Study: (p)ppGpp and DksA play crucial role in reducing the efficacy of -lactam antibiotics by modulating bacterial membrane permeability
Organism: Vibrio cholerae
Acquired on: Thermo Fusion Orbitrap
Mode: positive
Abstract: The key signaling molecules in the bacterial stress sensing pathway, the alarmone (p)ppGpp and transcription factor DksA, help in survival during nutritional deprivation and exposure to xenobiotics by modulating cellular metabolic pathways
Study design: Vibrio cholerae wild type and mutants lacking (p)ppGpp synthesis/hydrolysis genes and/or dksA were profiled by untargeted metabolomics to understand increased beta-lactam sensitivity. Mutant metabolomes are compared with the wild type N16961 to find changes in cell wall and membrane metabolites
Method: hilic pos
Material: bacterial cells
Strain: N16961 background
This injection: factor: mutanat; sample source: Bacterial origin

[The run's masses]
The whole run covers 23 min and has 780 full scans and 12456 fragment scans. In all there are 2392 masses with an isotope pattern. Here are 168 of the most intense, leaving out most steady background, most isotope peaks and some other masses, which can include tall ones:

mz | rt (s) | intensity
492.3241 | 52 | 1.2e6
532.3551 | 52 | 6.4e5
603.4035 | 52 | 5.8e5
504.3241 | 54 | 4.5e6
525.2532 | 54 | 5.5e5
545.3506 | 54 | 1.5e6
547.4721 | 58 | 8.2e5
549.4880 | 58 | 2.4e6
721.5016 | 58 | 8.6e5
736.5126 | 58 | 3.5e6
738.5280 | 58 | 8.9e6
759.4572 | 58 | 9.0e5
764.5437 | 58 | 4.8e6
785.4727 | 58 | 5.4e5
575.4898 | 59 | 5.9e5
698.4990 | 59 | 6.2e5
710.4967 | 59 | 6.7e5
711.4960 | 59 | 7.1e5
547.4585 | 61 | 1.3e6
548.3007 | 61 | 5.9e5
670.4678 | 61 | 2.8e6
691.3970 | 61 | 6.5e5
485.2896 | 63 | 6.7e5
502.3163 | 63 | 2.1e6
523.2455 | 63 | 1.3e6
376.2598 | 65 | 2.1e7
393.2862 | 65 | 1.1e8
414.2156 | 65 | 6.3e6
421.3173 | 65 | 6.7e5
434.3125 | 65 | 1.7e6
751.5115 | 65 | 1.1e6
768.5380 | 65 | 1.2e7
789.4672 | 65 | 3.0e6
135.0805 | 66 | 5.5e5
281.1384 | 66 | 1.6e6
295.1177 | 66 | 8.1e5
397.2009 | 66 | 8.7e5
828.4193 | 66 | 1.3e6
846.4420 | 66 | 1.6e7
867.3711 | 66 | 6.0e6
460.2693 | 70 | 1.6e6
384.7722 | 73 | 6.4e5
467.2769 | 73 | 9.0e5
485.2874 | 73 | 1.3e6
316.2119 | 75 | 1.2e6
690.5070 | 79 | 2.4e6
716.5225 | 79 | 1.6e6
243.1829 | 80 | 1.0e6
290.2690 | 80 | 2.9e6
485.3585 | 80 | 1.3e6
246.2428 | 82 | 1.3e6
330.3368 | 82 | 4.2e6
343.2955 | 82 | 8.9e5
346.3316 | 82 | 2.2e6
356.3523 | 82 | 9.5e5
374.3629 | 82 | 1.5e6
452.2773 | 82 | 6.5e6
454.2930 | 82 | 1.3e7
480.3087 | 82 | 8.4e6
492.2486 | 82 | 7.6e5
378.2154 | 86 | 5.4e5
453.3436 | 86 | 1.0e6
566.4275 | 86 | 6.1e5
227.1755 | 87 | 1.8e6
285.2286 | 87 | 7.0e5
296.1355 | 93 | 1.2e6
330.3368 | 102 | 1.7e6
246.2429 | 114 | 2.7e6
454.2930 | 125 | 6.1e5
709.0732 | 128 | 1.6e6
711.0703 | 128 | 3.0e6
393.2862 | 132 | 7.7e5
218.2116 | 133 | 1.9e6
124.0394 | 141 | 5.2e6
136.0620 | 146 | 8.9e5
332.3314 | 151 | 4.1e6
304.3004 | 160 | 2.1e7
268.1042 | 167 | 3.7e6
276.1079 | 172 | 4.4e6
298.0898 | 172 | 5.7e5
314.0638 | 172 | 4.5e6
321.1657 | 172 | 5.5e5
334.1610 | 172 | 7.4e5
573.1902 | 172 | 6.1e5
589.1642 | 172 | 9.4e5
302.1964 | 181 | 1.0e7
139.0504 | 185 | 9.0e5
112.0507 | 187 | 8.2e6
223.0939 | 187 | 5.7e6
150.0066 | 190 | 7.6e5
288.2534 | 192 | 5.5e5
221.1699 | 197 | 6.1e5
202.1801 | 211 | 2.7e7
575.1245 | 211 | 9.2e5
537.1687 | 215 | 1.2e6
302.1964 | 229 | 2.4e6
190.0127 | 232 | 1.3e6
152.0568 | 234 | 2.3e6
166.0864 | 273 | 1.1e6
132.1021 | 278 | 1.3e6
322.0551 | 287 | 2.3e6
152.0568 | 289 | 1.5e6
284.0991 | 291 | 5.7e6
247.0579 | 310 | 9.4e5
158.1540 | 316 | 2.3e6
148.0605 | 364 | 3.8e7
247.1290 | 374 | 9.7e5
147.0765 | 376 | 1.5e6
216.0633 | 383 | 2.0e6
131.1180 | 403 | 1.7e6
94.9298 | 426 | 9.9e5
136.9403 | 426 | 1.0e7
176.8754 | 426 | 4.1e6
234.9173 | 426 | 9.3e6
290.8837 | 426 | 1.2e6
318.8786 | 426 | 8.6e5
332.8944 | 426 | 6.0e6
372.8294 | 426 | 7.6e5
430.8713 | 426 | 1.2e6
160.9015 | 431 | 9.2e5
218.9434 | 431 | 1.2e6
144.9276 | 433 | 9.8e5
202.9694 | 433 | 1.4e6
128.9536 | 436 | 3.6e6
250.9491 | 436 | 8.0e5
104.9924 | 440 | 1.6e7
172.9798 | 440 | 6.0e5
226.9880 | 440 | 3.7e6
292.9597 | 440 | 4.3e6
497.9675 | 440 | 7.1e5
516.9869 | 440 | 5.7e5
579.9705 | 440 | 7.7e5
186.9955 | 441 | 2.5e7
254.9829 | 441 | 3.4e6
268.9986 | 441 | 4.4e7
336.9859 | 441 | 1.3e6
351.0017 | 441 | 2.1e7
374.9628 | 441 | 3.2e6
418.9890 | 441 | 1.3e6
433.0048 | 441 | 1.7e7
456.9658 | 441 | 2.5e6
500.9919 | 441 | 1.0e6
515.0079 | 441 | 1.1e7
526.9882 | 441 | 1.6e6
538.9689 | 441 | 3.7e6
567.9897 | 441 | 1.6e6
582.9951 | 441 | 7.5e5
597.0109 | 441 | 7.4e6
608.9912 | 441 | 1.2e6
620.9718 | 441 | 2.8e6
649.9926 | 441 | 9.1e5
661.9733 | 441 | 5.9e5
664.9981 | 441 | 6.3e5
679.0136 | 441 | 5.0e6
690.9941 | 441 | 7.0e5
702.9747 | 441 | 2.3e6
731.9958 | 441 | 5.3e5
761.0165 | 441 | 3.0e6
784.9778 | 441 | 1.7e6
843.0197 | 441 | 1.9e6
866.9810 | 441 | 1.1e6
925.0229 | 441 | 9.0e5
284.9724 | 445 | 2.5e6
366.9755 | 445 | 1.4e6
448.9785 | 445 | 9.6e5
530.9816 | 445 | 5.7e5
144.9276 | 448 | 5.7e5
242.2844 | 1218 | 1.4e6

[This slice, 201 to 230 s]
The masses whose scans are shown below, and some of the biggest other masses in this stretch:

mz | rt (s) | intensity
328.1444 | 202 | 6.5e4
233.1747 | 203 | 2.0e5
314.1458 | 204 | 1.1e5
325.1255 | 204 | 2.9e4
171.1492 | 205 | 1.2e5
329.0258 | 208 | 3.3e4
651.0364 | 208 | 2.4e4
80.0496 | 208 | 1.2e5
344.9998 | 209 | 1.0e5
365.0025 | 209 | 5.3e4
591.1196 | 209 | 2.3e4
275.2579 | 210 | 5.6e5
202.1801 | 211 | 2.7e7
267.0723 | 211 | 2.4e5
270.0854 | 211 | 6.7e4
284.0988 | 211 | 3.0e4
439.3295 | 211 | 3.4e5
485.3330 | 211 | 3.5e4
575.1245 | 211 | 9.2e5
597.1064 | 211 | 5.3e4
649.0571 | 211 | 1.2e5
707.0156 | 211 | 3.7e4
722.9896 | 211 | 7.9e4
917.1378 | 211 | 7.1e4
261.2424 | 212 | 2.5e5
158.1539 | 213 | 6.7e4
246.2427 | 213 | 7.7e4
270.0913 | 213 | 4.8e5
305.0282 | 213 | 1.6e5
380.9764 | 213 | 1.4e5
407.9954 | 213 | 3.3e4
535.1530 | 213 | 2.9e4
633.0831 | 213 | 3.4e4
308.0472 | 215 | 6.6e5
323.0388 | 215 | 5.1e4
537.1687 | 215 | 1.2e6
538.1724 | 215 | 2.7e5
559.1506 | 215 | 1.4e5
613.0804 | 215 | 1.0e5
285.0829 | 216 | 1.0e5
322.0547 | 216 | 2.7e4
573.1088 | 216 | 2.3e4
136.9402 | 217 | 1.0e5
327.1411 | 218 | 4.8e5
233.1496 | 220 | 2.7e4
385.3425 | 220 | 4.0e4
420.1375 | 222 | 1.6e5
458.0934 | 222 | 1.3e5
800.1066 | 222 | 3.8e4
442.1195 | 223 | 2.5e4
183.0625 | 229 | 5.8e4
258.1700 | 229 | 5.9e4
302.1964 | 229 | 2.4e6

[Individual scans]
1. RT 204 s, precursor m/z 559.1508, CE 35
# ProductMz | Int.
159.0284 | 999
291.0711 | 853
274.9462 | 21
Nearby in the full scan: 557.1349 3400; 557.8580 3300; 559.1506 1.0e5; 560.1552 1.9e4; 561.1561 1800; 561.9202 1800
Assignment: Composition C20H24N8NaO10+; not identified further. This ion alone may not settle the call. Estimated probability 0.96.
Assigned peaks: 159.0284: C5H4N4NaO+

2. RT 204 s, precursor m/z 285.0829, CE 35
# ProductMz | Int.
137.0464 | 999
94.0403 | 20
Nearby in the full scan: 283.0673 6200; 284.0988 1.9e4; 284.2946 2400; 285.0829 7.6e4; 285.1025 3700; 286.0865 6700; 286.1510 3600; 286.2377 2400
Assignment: Ion formula probably C10H13N4O6+. Estimated probability 0.83.
Assigned peaks: 137.0464: C5H5N4O+
Possible structures for C10H12N4O6 [M+H]+ (probability): O=c1[nH]cnc2c1ncn2C1(O)OC(CO)C(O)C1O (0.11) | other (0.89)

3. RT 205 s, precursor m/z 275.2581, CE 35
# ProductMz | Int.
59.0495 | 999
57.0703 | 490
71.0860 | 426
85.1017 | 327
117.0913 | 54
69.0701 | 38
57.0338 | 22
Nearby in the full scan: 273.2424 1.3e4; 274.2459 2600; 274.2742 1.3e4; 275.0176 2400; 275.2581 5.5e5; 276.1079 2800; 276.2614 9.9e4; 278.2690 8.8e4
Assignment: C16H35O3+; most likely C16H34O3 as [M+H]+. No structure assigned. Estimated probability 0.99.
Assigned peaks: 117.0913: C6H13O2+ | 85.1017: C6H13+ | 71.0860: C5H11+ | 59.0495: C3H7O+ | 57.0703: C4H9+
Possible structures for C16H34O3 [M+H]+ (probability): 1-(1-decoxypropan-2-yloxy)propan-2-ol, CCCCCCCCCCOCC(C)OCC(C)O (0.11) | CC(C)CCCC(C)CCOCC(C)OCC(C)O (in silico) (0.08) | other (0.81)

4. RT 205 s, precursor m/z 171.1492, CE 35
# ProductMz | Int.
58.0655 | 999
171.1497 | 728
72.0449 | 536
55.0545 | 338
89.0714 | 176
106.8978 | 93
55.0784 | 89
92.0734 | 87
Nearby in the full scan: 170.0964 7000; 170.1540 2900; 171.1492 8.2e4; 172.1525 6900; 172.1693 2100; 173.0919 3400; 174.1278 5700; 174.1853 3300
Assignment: Composition C9H19N2O+; not identified further. Estimated probability 0.99.
Assigned peaks: 171.1497: C9H19N2O+ (precursor) | 89.0714: C3H9N2O+ (loss of C6H10) | 72.0449: C3H6NO+ (loss of C6H13N) | 58.0655: C3H8N+ | 55.0545: C4H7+

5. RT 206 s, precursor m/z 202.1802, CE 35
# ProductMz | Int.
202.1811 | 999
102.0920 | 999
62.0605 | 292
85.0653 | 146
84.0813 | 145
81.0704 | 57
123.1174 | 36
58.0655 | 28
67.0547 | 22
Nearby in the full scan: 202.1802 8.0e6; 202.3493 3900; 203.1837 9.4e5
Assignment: Level 2: 4-Hydroxy-1-(2-hydroxyethyl)-2,2,6,6-tetramethylpiperidine | C11H23NO2 | [M+H]+ | C1(O)CC(C)(C)N(CCO)C(C)(C)C1.
Assigned peaks: 202.1811: C11H24NO2+ (precursor) | 123.1174: C9H15+ | 102.0920: C5H12NO+ | 85.0653: C5H9O+ | 84.0813: C5H10N+ tetrahydropyridinium (piperidine type) | 81.0704: C6H9+ | 67.0547: C5H7+ | 62.0605: C2H8NO+

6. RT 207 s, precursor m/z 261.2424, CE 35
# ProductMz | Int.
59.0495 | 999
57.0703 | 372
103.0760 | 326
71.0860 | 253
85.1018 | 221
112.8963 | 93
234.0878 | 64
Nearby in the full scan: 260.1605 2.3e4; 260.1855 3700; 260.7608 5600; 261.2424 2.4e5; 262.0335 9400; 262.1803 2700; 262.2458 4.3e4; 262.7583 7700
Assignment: C15H33O3+; most likely C15H32O3 as [M+H]+. No structure assigned. Estimated probability 0.97. Class: Organooxygen compounds.
Assigned peaks: 103.0760: C5H11O2+ | 85.1018: C6H13+ | 71.0860: C5H11+ | 59.0495: C3H7O+ | 57.0703: C4H9+
Possible structures for C15H32O3 [M+H]+ (probability): 1-[2-(2-methoxyethoxy)ethoxy]decane, CCCCCCCCCCOCCOCCOC (0.45) | other (0.55)

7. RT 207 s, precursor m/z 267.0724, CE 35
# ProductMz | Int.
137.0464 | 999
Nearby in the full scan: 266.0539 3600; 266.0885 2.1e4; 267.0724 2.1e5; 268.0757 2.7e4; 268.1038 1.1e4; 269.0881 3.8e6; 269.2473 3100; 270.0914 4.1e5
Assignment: C10H11N4O5+; most likely C10H10N4O5 as [M+H]+. No structure assigned. Estimated probability 0.97.
Assigned peaks: 137.0464: C5H5N4O+
Possible structures for C10H10N4O5 [M+H]+ (probability): O=CC(CO)OC(C=O)n1cnc2c(=O)[nH]cnc21 (0.45) | other (0.55)

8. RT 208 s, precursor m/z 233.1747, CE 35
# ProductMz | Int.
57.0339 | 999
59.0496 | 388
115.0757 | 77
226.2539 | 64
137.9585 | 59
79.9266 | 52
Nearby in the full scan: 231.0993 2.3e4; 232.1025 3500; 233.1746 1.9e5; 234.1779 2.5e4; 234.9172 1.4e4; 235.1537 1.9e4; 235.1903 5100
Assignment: Composition C12H25O4+; not identified further. Estimated probability 0.98.
Assigned peaks: 115.0757: C6H11O2+ | 59.0496: C3H7O+ | 57.0339: C3H5O+
Possible structures (probability): C=CCOCC(C)OCC(C)OCC(C)O as [M+H]+ (0.05) | Tetrapropylene glycol, CC(O)COC(C)COC(C)COC(C)CO as [M+H-H2O]+ (0.05) | other (0.90)

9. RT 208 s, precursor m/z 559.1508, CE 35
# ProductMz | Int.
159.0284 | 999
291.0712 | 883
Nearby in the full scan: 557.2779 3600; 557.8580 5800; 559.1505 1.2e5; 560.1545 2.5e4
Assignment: Composition C20H24N8NaO10+; not identified further. This ion alone may not settle the call. Estimated probability 0.96.
Assigned peaks: 159.0284: C5H4N4NaO+

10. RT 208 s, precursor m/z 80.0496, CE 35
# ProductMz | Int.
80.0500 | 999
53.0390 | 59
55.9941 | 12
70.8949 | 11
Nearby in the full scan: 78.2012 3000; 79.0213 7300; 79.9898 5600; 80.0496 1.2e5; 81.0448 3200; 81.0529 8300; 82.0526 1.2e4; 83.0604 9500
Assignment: Composition C5H6N+; not identified further. Estimated probability 1.00.
Assigned peaks: 80.0500: C5H6N+ (precursor) | 53.0390: C4H5+ (loss of HCN)

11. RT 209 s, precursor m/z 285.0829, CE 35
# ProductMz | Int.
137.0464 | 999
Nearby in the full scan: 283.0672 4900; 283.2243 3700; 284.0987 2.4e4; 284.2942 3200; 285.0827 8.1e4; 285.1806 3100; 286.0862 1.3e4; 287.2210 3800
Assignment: Composition C10H13N4O6+; not identified further. Estimated probability 0.99.
Assigned peaks: 137.0464: C5H5N4O+

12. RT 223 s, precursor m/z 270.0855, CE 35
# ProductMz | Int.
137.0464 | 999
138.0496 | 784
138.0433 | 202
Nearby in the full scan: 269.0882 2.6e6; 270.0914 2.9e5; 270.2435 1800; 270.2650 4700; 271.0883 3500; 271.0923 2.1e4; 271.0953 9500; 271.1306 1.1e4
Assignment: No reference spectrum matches. No formula scored well. The spectrum may be mixed.

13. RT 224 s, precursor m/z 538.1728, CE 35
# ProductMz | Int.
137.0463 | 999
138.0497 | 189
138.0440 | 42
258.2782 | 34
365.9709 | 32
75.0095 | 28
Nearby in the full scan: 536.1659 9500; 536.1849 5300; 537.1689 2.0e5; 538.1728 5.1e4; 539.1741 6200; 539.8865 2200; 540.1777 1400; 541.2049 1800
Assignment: Composition C20H25N8O10+; not identified further. The selected precursor is its M+1 isotope peak. Estimated probability 0.96.

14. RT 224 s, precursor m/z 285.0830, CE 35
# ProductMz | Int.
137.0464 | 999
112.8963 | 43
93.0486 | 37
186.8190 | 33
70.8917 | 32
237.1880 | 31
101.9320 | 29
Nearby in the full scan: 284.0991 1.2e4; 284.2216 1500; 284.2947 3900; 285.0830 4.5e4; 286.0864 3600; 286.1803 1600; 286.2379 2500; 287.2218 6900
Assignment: Ion formula probably C10H13N4O6+. Estimated probability 0.87.
Assigned peaks: 137.0464: C5H5N4O+

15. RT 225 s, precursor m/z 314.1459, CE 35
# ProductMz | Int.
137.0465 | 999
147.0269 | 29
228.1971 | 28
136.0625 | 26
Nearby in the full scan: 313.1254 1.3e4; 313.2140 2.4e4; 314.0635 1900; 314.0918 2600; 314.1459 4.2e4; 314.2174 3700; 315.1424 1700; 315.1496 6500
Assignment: Ion formula probably C12H20N5O5+. Estimated probability 0.52.
Assigned peaks: 137.0465: C5H5N4O+

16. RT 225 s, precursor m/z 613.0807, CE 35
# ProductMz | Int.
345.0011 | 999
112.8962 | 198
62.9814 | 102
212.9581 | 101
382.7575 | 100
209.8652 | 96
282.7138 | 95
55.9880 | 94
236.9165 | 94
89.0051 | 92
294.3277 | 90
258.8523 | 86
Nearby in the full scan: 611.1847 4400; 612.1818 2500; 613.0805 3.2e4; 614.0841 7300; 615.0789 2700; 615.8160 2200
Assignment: Reads as inorganic or metal-containing ion. Estimated probability 0.65.

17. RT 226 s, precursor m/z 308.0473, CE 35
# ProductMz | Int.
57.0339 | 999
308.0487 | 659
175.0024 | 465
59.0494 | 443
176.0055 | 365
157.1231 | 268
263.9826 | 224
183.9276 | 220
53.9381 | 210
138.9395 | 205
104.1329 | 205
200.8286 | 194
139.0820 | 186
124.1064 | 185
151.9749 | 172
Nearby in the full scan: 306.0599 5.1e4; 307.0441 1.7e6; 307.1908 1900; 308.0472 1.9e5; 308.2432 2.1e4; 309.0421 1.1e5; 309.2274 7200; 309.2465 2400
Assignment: Ion formula probably C10H12KN4O5+. The selected precursor is its M+1 isotope peak.

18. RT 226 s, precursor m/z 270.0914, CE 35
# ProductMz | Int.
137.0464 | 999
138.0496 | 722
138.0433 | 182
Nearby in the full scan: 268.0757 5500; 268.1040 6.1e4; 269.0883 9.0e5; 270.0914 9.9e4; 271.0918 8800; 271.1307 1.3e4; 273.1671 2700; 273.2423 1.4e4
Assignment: [M+H]+ of C10H12N4O5; best candidate, uncertain: Inosine, O=c1nc[nH]c2c1ncn2C1OC(CO)C(O)C1O. The selected precursor is its M+1 isotope peak. Estimated probability 0.56.

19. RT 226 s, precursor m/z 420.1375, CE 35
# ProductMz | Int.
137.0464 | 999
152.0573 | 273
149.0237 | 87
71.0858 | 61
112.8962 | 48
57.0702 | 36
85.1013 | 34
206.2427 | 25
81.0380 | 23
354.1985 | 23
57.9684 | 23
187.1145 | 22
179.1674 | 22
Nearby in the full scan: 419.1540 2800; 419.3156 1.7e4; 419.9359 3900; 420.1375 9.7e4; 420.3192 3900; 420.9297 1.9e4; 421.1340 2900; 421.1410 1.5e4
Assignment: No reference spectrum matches. No formula scored well.

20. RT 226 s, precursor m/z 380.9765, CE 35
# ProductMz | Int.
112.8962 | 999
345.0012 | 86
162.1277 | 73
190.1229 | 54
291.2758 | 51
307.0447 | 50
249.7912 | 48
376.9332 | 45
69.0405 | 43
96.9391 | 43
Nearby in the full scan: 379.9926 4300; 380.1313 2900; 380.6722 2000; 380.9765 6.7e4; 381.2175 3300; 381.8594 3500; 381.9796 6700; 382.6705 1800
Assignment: Reads as inorganic or metal-containing ion. A better scan would help confirm this. Estimated probability 0.78.

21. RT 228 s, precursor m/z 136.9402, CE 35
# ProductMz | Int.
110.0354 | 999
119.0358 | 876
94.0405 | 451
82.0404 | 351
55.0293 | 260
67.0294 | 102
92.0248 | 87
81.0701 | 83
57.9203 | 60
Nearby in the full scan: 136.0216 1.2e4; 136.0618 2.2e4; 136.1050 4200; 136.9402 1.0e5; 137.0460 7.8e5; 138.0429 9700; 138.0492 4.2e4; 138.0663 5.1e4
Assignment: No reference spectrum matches. No formula scored well. The spectrum may be mixed.

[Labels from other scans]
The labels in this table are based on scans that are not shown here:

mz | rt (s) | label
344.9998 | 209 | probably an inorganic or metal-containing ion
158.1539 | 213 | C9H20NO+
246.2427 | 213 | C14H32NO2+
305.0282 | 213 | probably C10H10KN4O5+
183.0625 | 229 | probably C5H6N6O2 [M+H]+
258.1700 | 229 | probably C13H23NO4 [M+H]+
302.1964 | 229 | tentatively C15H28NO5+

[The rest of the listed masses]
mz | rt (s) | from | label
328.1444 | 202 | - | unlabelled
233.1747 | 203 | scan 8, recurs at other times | C12H25O4+ (perhaps background, or a peak's tail)
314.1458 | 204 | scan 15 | tentatively C12H20N5O5+
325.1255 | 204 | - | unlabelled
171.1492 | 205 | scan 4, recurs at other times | C9H19N2O+ (perhaps background, or a peak's tail)
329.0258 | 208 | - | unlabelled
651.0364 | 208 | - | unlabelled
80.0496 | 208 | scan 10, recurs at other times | C5H6N+ (perhaps background, or a peak's tail)
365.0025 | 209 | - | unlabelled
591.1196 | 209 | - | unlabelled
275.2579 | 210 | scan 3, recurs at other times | probably C16H34O3 [M+H]+ (perhaps background, or a peak's tail)
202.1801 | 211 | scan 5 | putatively 4-Hydroxy-1-(2-hydroxyethyl)-2,2,6,6-tetramethylpiperidine, C11H23NO2 [M+H]+, usually a lab contaminant
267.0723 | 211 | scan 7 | probably C10H10N4O5 [M+H]+
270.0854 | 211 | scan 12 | unlabelled
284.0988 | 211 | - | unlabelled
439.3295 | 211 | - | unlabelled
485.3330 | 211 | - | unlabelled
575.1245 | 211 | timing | probably [M+K]+ of the molecule that gives 559.1506 (C20H24N8O10)
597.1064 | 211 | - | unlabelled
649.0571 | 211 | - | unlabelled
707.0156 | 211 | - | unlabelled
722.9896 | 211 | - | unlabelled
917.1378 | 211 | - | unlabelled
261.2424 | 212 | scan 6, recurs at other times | probably C15H32O3 [M+H]+ (perhaps background, or a peak's tail)
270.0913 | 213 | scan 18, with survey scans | probably an isotope peak of 269.0881
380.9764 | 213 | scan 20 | probably an inorganic or metal-containing ion
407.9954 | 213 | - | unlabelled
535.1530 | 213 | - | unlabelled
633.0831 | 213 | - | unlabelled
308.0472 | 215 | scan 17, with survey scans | probably an isotope peak of 307.0440
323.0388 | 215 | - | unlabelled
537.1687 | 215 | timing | probably [M+H]+ of the molecule that gives 559.1506 (C20H24N8O10)
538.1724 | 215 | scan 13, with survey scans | probably an isotope peak of 537.1687
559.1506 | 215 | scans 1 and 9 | probably C20H24N8NaO10+, which with 537.1687 and 575.1245 fits [M+Na]+ of C20H24N8O10
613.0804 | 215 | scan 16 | probably an inorganic or metal-containing ion
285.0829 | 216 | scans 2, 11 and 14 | tentatively C10H13N4O6+
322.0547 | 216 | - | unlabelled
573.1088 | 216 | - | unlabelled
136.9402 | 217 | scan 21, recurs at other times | unlabelled (perhaps background, or a peak's tail)
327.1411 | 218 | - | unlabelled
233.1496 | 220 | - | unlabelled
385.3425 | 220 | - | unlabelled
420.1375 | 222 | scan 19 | unlabelled
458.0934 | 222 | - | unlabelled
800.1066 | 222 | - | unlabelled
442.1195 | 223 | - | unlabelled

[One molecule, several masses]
- At 215 s, 3 masses probably come from one molecule, C20H24N8O10: 559.1506 [M+Na]+, 537.1687 [M+H]+ and 575.1245 [M+K]+.